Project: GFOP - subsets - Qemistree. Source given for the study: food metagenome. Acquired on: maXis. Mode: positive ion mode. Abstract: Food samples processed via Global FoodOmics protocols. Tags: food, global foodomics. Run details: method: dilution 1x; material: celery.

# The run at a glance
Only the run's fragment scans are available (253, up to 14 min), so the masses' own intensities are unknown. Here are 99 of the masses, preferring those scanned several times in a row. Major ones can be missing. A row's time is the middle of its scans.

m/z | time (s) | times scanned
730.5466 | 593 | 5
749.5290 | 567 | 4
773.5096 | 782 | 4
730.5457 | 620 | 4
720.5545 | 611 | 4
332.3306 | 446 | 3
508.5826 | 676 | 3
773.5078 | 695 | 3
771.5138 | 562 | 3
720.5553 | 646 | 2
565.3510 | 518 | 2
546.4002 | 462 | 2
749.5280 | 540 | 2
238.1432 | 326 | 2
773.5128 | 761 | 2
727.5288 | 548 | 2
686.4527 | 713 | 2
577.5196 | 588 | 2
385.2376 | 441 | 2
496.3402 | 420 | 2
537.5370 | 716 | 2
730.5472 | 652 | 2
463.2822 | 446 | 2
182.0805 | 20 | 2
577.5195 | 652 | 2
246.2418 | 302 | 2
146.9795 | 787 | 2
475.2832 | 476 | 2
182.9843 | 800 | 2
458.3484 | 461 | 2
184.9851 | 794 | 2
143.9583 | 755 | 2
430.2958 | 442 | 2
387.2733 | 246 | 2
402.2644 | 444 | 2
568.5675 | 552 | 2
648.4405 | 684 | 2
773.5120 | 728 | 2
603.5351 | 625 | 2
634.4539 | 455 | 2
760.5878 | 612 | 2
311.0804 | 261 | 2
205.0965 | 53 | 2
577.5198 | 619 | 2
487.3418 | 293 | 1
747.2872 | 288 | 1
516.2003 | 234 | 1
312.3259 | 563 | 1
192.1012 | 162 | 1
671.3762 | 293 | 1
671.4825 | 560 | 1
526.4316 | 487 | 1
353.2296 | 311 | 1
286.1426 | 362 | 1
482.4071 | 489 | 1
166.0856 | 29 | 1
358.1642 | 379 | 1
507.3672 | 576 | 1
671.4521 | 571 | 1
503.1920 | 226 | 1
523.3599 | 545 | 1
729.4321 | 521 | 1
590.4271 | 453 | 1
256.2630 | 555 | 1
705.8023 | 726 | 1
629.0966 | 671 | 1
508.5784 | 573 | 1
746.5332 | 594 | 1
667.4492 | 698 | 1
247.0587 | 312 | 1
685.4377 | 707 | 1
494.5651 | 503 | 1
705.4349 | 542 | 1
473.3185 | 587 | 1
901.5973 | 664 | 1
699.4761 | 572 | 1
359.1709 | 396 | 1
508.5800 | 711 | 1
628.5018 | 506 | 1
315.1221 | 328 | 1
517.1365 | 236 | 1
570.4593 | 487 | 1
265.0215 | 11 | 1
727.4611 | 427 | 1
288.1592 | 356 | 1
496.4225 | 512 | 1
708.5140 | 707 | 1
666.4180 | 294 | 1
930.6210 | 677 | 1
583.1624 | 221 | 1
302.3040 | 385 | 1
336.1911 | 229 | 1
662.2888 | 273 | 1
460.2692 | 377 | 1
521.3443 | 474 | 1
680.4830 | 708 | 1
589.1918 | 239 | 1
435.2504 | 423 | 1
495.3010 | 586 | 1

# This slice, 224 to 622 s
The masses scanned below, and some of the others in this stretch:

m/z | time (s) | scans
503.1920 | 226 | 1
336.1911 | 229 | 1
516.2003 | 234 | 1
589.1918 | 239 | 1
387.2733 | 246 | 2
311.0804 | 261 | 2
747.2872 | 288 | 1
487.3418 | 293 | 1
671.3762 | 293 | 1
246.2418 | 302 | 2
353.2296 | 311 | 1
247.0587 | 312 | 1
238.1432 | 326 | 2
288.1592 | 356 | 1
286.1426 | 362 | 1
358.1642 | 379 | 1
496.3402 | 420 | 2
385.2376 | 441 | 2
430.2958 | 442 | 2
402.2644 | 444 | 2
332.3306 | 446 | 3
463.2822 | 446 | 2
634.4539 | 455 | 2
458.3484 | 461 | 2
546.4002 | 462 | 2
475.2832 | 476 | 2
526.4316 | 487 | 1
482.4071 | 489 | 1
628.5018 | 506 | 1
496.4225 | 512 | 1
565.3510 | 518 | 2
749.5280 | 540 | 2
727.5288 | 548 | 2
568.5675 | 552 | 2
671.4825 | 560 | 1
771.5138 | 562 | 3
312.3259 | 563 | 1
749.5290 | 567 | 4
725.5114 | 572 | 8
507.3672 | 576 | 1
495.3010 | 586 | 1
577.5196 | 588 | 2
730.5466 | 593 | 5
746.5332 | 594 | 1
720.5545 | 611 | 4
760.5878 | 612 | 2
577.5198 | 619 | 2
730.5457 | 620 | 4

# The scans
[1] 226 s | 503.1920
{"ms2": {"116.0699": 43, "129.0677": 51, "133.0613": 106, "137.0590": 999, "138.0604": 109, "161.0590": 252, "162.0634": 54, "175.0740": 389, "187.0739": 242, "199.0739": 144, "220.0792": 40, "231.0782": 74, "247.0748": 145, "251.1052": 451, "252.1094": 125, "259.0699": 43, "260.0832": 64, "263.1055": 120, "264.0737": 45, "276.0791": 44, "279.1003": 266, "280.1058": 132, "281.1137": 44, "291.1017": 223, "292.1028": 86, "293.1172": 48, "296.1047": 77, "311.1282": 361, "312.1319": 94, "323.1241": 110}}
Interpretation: The ion is C26H31O10+.
Fragment ions: m/z 137.0590 C8H9O2+; m/z 161.0590 C10H9O2+; m/z 175.0740 C11H11O2+; m/z 187.0739 C12H11O2+; m/z 199.0739 C13H11O2+; m/z 231.0782 C17H11O+; m/z 247.0748 C17H11O2+; m/z 251.1052 C17H15O2+; m/z 263.1055 C18H15O2+; m/z 279.1003 C18H15O3+; m/z 291.1017 C19H15O3+; m/z 293.1172 C19H17O3+; m/z 311.1282 C19H19O4+; m/z 323.1241 C20H19O4+

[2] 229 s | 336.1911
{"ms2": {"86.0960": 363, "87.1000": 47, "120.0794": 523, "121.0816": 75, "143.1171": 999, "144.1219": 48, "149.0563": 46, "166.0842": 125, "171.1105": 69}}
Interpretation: C17H26N3O4+; most likely C17H25N3O4 as [M+H]+. No structure assigned.
Fragment ions: m/z 86.0960 C5H12N+; m/z 120.0794 C8H10N+; m/z 143.1171 C7H15N2O+
Ranked candidates for C17H25N3O4 [M+H]+: Gly-Leu-Phe, CC(C)CC(NC(=O)CN)C(=O)NC(Cc1ccccc1)C(=O)O (0.20); Leu-Gly-Phe, CC(C)CC(N)C(=O)NCC(=O)NC(Cc1ccccc1)C(=O)O (0.05); Val-Ala-Phe, CC(NC(=O)C(N)C(C)C)C(=O)NC(Cc1ccccc1)C(=O)O (0.04); something else (0.71)

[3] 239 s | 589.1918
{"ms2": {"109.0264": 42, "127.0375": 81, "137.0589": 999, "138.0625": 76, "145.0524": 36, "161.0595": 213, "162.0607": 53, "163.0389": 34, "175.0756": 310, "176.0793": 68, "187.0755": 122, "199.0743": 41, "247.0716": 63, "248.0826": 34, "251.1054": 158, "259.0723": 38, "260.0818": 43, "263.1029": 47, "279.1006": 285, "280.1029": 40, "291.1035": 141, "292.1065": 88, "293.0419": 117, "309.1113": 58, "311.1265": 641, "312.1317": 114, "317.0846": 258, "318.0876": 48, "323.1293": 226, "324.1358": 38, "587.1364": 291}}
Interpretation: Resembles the [M+H-H2O]+ spectrum of Dehydrodiconiferyl alcohol 4-O-beta-D-glucopyranoside (COc1cc(C2Oc3c(OC)cc(C=CCO)cc3C2CO)ccc1OC1OC(CO)C(O)C(O)C1O, m/z 503.1912); the precursor differs by +C3H2O3. Ion formula C29H33O13+. The scaffold is a hypothesis.
Fragment ions: m/z 137.0589 C8H9O2+; m/z 161.0595 C10H9O2+; m/z 175.0756 C11H11O2+; m/z 187.0755 C12H11O2+; m/z 199.0743 C13H11O2+; m/z 251.1054 C17H15O2+; m/z 279.1006 C18H15O3+; m/z 311.1265 C19H19O4+; m/z 317.0846 C13H17O9+

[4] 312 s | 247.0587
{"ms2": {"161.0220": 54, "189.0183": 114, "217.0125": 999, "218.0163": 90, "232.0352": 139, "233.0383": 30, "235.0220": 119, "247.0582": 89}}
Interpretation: Neutral formula C13H10O5 ([M+H]+); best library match Isopimpinellin, SMILES COc1c2ccoc2c(OC)c2oc(=O)ccc12.
Fragment ions: m/z 161.0220 C9H5O3+; m/z 232.0352 C12H8O5+•; m/z 247.0582 C13H11O5+ precursor

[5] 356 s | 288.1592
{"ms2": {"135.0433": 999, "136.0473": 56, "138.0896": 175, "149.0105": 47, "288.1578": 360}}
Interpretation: The ion is C17H22NO3+.
Fragment ions: m/z 135.0433 C8H7O2+; m/z 288.1578 C17H22NO3+ precursor

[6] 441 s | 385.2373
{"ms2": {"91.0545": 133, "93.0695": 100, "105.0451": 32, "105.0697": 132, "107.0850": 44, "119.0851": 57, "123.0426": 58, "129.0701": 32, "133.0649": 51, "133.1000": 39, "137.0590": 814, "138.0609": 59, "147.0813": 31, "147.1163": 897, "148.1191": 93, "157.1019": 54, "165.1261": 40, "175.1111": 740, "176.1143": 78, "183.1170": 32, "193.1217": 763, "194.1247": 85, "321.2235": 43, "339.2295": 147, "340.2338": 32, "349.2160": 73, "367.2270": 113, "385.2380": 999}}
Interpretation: The ion is C24H33O4+.
Fragment ions: m/z 91.0545 C7H7+; m/z 93.0695 C7H9+; m/z 105.0697 C8H9+; m/z 107.0850 C8H11+; m/z 119.0851 C9H11+; m/z 123.0426 C7H7O2+; m/z 133.0649 C9H9O+; m/z 133.1000 C10H13+; m/z 137.0590 C8H9O2+; m/z 147.1163 C11H15+; m/z 165.1261 C11H17O+; m/z 175.1111 C12H15O+; m/z 193.1217 C12H17O2+; m/z 339.2295 C23H31O2+; m/z 349.2160 C24H29O2+; m/z 367.2270 C24H31O3+; m/z 385.2380 C24H33O4+ precursor

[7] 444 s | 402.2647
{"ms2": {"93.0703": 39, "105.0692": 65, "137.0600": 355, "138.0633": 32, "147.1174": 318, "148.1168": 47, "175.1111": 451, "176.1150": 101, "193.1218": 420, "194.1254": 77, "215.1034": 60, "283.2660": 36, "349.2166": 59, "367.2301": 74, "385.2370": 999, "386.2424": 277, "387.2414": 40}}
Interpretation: C24H36NO4+; most likely C24H32O4 as [M+NH4]+. No structure assigned.
Fragment ions: m/z 105.0692 C8H9+; m/z 137.0600 C8H9O2+; m/z 175.1111 C12H15O+; m/z 193.1218 C12H17O2+; m/z 349.2166 C24H29O2+; m/z 385.2370 C24H33O4+
Ranked candidates for C24H32O4 [M+NH4]+: CCCC=C1OC(=O)C2=CC(C3CCC4=C(C3)C(=O)OC4CCCC)CCC12 (0.09); CCCC1C2(OC(=O)C3=C2CCCC3)C(CCC)C12OC(=O)C1=C2CCCC1 (0.04); something else (0.87)

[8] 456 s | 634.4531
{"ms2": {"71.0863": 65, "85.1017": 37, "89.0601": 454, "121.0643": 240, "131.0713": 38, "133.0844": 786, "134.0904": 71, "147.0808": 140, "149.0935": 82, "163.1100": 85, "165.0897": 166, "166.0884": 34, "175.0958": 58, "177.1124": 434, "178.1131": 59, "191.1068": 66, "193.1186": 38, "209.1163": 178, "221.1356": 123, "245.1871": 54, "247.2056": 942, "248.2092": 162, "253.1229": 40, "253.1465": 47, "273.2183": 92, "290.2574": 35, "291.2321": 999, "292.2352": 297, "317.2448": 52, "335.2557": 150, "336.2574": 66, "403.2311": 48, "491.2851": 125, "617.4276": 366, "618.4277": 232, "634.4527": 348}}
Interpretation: [M+NH4]+ of C33H60O10. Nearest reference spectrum Nonoxynol-9, CCCCCCCCCc1ccc(OCCOCCOCCOCCOCCOCCOCCOCCOCCO)cc1; the fit is partial, so an isomer is as likely.
Fragment ions: m/z 71.0863 C5H11+; m/z 85.1017 C6H13+; m/z 89.0601 C4H9O2+; m/z 121.0643 C8H9O+; m/z 133.0844 C6H13O3+; m/z 147.0808 C10H11O+; m/z 163.1100 C11H15O+; m/z 165.0897 C10H13O2+; m/z 175.0958 C8H15O4+; m/z 177.1124 C8H17O4+; m/z 191.1068 C12H15O2+; m/z 209.1163 C12H17O3+; m/z 247.2056 C17H27O+; m/z 273.2183 C19H29O+; m/z 291.2321 C19H31O2+; m/z 335.2557 C21H35O3+; m/z 491.2851 C24H43O10+; m/z 634.4527 C33H64NO10+ precursor

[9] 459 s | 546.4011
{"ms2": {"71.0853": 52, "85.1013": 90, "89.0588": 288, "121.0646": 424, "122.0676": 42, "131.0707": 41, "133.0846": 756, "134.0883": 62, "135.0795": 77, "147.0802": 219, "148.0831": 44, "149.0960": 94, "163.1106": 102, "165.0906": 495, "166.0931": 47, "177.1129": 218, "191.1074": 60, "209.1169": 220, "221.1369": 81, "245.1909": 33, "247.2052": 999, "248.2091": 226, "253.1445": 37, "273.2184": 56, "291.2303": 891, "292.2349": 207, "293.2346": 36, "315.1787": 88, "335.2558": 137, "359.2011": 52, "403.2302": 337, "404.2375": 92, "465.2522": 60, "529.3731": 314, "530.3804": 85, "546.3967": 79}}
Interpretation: The ion is C29H56NO8+.
Fragment ions: m/z 71.0853 C5H11+; m/z 85.1013 C6H13+; m/z 121.0646 C8H9O+; m/z 131.0707 C6H11O3+; m/z 135.0795 C9H11O+; m/z 147.0802 C10H11O+; m/z 149.0960 C10H13O+; m/z 163.1106 C11H15O+; m/z 165.0906 C10H13O2+; m/z 209.1169 C12H17O3+; m/z 247.2052 C17H27O+; m/z 273.2184 C19H29O+; m/z 291.2303 C19H31O2+; m/z 315.1787 C16H27O6+; m/z 403.2302 C20H35O8+; m/z 529.3731 C29H53O8+; m/z 546.3967 C29H56NO8+ precursor

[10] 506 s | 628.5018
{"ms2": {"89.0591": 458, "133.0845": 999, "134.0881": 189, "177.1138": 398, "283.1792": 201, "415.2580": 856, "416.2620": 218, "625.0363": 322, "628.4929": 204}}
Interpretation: Ion formula probably C32H70NO10+.
Fragment ions: m/z 89.0591 C4H9O2+; m/z 133.0845 C6H13O3+; m/z 177.1138 C11H15NO+•; m/z 628.4929 C32H70NO10+ precursor

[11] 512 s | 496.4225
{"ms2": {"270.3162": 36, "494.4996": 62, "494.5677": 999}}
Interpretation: Ion formula probably C26H58NO7+. This scan alone may not settle the call. Some main peaks are unassigned, so the spectrum may be mixed.

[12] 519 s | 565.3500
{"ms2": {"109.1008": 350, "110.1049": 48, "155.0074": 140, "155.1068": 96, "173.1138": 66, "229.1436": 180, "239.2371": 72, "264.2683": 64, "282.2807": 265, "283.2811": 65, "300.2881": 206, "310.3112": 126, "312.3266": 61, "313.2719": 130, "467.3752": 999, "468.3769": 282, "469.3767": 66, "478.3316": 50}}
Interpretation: Fragments with one fitting formula: 155.1068 C9H15O2+, 109.1008 C8H13+. Formula: undetermined. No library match.

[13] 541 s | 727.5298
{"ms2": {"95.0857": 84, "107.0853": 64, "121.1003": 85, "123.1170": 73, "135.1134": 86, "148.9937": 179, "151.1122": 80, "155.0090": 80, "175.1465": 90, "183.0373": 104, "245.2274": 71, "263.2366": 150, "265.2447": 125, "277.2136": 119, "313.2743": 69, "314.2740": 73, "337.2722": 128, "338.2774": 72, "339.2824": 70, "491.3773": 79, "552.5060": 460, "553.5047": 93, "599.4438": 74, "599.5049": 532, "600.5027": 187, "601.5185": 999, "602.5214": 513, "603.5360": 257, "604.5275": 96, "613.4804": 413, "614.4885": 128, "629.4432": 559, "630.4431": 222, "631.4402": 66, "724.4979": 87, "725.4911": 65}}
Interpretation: Ion formula probably C41H76O8P+.
Fragment ions: m/z 95.0857 C7H11+; m/z 107.0853 C8H11+; m/z 121.1003 C9H13+; m/z 123.1170 C9H15+; m/z 155.0090 C3H8O5P+; m/z 175.1465 C13H19+; m/z 263.2366 C18H31O+; m/z 277.2136 C18H29O2+; m/z 313.2743 C19H37O3+; m/z 337.2722 C21H37O3+; m/z 599.4438 C34H64O6P+; m/z 601.5185 C39H69O4+; m/z 602.5214 C39H70O4+•; m/z 603.5360 C39H71O4+; m/z 614.4885 C39H66O5+•

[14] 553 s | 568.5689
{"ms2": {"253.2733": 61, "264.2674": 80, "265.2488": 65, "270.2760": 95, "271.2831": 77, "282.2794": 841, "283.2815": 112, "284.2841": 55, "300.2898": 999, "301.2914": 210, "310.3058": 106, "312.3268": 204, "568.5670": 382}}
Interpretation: The ion is C36H74NO3+.
Fragment ions: m/z 264.2674 C18H34N+; m/z 282.2794 C18H36NO+; m/z 300.2898 C18H38NO2+; m/z 312.3268 C20H42NO+; m/z 568.5670 C36H74NO3+ precursor

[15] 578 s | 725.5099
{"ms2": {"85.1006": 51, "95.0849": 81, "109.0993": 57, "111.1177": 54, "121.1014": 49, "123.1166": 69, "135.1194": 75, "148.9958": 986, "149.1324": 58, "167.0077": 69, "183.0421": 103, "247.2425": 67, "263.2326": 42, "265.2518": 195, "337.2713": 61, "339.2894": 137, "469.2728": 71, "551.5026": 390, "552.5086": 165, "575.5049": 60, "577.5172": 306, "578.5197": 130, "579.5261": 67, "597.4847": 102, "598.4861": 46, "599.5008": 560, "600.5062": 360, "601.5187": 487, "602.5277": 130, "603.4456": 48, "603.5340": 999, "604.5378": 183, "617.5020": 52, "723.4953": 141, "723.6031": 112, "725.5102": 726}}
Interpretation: C41H74O8P+; most likely C41H73O8P as [M+H]+. No structure assigned. This scan alone may not settle the call.
Fragment ions: m/z 85.1006 C6H13+; m/z 95.0849 C7H11+; m/z 121.1014 C9H13+; m/z 123.1166 C9H15+; m/z 149.1324 C11H17+; m/z 183.0421 C12H7O2+; m/z 247.2425 C18H31+; m/z 265.2518 C18H33O+; m/z 337.2713 C21H37O3+; m/z 339.2894 C21H39O3+; m/z 551.5026 C35H67O4+; m/z 577.5172 C37H69O4+; m/z 599.5008 C39H67O4+; m/z 600.5062 C39H68O4+•; m/z 601.5187 C39H69O4+; m/z 602.5277 C39H70O4+•; m/z 603.5340 C39H71O4+; m/z 617.5020 C39H70O3P+; m/z 725.5102 C41H74O8P+ precursor

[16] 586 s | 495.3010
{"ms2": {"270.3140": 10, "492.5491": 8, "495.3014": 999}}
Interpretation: Ion formula probably C33H39N2O2+. This scan alone may not settle the call.

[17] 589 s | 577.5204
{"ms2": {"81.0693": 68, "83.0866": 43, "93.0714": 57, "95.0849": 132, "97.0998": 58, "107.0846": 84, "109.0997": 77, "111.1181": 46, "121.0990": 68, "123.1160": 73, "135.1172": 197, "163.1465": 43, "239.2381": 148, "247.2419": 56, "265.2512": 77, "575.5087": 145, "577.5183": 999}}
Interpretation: Ion formula probably C37H69O4+.
Fragment ions: m/z 81.0693 C6H9+; m/z 95.0849 C7H11+; m/z 97.0998 C7H13+; m/z 107.0846 C8H11+; m/z 109.0997 C8H13+; m/z 123.1160 C9H15+; m/z 135.1172 C10H15+; m/z 163.1465 C12H19+; m/z 247.2419 C18H31+; m/z 265.2512 C18H33O+; m/z 577.5183 C37H69O4+ precursor

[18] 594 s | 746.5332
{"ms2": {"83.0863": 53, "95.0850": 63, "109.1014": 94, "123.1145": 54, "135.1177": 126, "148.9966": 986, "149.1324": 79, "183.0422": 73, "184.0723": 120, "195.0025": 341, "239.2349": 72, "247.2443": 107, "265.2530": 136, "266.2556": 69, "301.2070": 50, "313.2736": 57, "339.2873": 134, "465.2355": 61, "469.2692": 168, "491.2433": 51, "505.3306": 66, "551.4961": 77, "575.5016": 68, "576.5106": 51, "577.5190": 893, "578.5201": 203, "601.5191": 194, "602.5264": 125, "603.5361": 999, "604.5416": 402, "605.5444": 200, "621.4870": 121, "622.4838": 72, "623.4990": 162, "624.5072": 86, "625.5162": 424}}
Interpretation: Ion formula probably C40H77NO9P+.
Fragment ions: m/z 95.0850 C7H11+; m/z 109.1014 C8H13+; m/z 149.1324 C11H17+; m/z 183.0422 C12H7O2+; m/z 184.0723 C5H15NO4P+; m/z 239.2349 C16H31O+; m/z 265.2530 C18H33O+; m/z 313.2736 C19H37O3+; m/z 339.2873 C21H39O3+; m/z 575.5016 C37H67O4+; m/z 576.5106 C33H71NO4P+; m/z 577.5190 C37H69O4+; m/z 601.5191 C39H69O4+; m/z 602.5264 C35H73NO4P+; m/z 623.4990 C34H72O7P+; m/z 624.5072 C37H71NO4P+; m/z 625.5162 C34H74O7P+

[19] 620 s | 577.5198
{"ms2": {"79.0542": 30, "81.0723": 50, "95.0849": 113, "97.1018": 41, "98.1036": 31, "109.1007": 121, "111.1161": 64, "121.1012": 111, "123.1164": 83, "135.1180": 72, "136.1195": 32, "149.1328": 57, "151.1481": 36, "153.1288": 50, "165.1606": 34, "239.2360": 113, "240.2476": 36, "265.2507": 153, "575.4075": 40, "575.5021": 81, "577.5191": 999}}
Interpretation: The ion is C37H69O4+.
Fragment ions: m/z 79.0542 C6H7+; m/z 95.0849 C7H11+; m/z 97.1018 C7H13+; m/z 109.1007 C8H13+; m/z 111.1161 C8H15+; m/z 121.1012 C9H13+; m/z 123.1164 C9H15+; m/z 149.1328 C11H17+; m/z 151.1481 C11H19+; m/z 239.2360 C16H31O+; m/z 265.2507 C18H33O+; m/z 577.5191 C37H69O4+ precursor

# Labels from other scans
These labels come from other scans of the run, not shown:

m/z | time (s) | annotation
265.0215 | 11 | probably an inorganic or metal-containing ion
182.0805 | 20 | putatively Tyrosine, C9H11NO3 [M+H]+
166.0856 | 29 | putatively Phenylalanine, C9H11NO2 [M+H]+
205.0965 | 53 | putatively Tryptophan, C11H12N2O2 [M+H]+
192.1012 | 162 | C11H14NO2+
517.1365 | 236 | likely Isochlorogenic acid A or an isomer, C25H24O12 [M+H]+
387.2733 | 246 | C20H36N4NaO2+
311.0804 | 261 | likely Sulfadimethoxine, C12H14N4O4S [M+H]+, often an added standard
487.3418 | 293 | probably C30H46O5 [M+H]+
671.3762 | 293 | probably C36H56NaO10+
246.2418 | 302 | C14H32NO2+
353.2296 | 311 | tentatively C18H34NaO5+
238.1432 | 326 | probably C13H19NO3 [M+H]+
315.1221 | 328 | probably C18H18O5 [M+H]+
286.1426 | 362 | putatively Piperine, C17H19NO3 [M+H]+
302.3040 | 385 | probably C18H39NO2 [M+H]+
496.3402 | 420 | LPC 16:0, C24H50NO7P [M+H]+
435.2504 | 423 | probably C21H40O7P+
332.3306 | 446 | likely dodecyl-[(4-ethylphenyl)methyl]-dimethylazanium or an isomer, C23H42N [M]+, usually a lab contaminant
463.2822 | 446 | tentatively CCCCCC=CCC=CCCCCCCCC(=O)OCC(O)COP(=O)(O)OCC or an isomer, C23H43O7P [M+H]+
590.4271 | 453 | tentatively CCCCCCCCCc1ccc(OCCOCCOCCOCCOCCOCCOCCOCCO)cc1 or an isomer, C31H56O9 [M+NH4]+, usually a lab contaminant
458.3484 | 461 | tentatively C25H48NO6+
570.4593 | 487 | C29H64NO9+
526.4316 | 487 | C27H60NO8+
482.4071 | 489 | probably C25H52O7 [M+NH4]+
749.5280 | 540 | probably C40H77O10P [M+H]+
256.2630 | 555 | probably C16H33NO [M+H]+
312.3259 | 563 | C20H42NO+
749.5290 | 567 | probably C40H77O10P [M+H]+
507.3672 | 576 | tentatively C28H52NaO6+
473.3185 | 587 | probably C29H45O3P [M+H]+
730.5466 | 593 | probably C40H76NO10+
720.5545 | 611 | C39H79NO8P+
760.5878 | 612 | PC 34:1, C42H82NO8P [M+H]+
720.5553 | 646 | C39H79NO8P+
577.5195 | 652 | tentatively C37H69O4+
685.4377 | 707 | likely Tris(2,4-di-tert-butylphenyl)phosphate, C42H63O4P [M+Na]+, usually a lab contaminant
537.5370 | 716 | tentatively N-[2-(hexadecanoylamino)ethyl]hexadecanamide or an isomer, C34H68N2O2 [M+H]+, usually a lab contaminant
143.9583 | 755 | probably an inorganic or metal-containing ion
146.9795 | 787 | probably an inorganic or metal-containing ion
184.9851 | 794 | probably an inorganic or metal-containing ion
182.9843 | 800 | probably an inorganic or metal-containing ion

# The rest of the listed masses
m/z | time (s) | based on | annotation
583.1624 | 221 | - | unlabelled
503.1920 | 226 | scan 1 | C26H31O10+
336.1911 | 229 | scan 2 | probably C17H25N3O4 [M+H]+
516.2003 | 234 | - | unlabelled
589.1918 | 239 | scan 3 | C29H33O13+
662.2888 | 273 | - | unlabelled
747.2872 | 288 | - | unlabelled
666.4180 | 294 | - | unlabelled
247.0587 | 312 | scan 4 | putatively Isopimpinellin, C13H10O5 [M+H]+
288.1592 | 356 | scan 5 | C17H22NO3+
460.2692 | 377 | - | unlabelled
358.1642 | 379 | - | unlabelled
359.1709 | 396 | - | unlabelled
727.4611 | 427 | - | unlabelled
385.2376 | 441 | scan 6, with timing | probably [M+H]+ of the molecule that gives 402.2644 (C24H32O4)
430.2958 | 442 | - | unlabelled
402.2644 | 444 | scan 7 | probably C24H32O4 [M+NH4]+
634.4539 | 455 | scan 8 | tentatively Nonoxynol-9 or an isomer, C33H60O10 [M+NH4]+, usually a lab contaminant
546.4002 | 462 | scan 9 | C29H56NO8+
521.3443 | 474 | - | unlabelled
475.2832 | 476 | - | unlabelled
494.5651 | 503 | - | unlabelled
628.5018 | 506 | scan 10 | tentatively C32H70NO10+
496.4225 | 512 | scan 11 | tentatively C26H58NO7+ (the spectrum may be mixed)
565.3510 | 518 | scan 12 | unlabelled
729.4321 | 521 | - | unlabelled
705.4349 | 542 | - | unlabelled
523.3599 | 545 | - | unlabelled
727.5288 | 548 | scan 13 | tentatively C41H76O8P+
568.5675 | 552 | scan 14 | C36H74NO3+
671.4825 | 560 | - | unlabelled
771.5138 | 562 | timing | probably [M+Na]+ of the molecule that gives 749.5290 (C40H77O10P)
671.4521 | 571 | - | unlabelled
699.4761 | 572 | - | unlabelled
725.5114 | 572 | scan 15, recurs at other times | probably C41H73O8P [M+H]+ (perhaps background, or a peak's tail)
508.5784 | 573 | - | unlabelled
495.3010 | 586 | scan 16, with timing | tentatively C33H39N2O2+, though it may just be [M+Na]+ of the molecule that gives 473.3185 (C29H45O3P)
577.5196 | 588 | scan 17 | tentatively C37H69O4+
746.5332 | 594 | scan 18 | tentatively C40H77NO9P+
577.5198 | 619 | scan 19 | C37H69O4+
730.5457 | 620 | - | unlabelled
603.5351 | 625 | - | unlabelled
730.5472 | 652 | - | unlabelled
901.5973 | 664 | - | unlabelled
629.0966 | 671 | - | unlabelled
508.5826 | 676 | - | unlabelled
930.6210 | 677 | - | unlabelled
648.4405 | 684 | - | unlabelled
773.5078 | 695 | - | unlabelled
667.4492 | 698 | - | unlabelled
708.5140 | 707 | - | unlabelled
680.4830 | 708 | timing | probably [M+NH4]+ of the molecule that gives 685.4377 (likely Tris(2,4-di-tert-butylphenyl)phosphate), usually a lab contaminant
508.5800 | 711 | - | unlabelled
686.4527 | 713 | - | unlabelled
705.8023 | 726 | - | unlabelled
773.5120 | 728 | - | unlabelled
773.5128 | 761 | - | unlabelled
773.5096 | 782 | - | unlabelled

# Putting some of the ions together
- At 444 s, 2 masses probably come from one molecule, C24H32O4: 402.2644 [M+NH4]+ and 385.2376 [M+H]+.
- At 567 s, 2 masses probably come from one molecule, C40H77O10P: 749.5290 [M+H]+ and 771.5138 [M+Na]+.
- At 707 s, 2 masses probably come from one molecule, likely Tris(2,4-di-tert-butylphenyl)phosphate (C42H63O4P), usually a lab contaminant: 685.4377 [M+Na]+ and 680.4830 [M+NH4]+.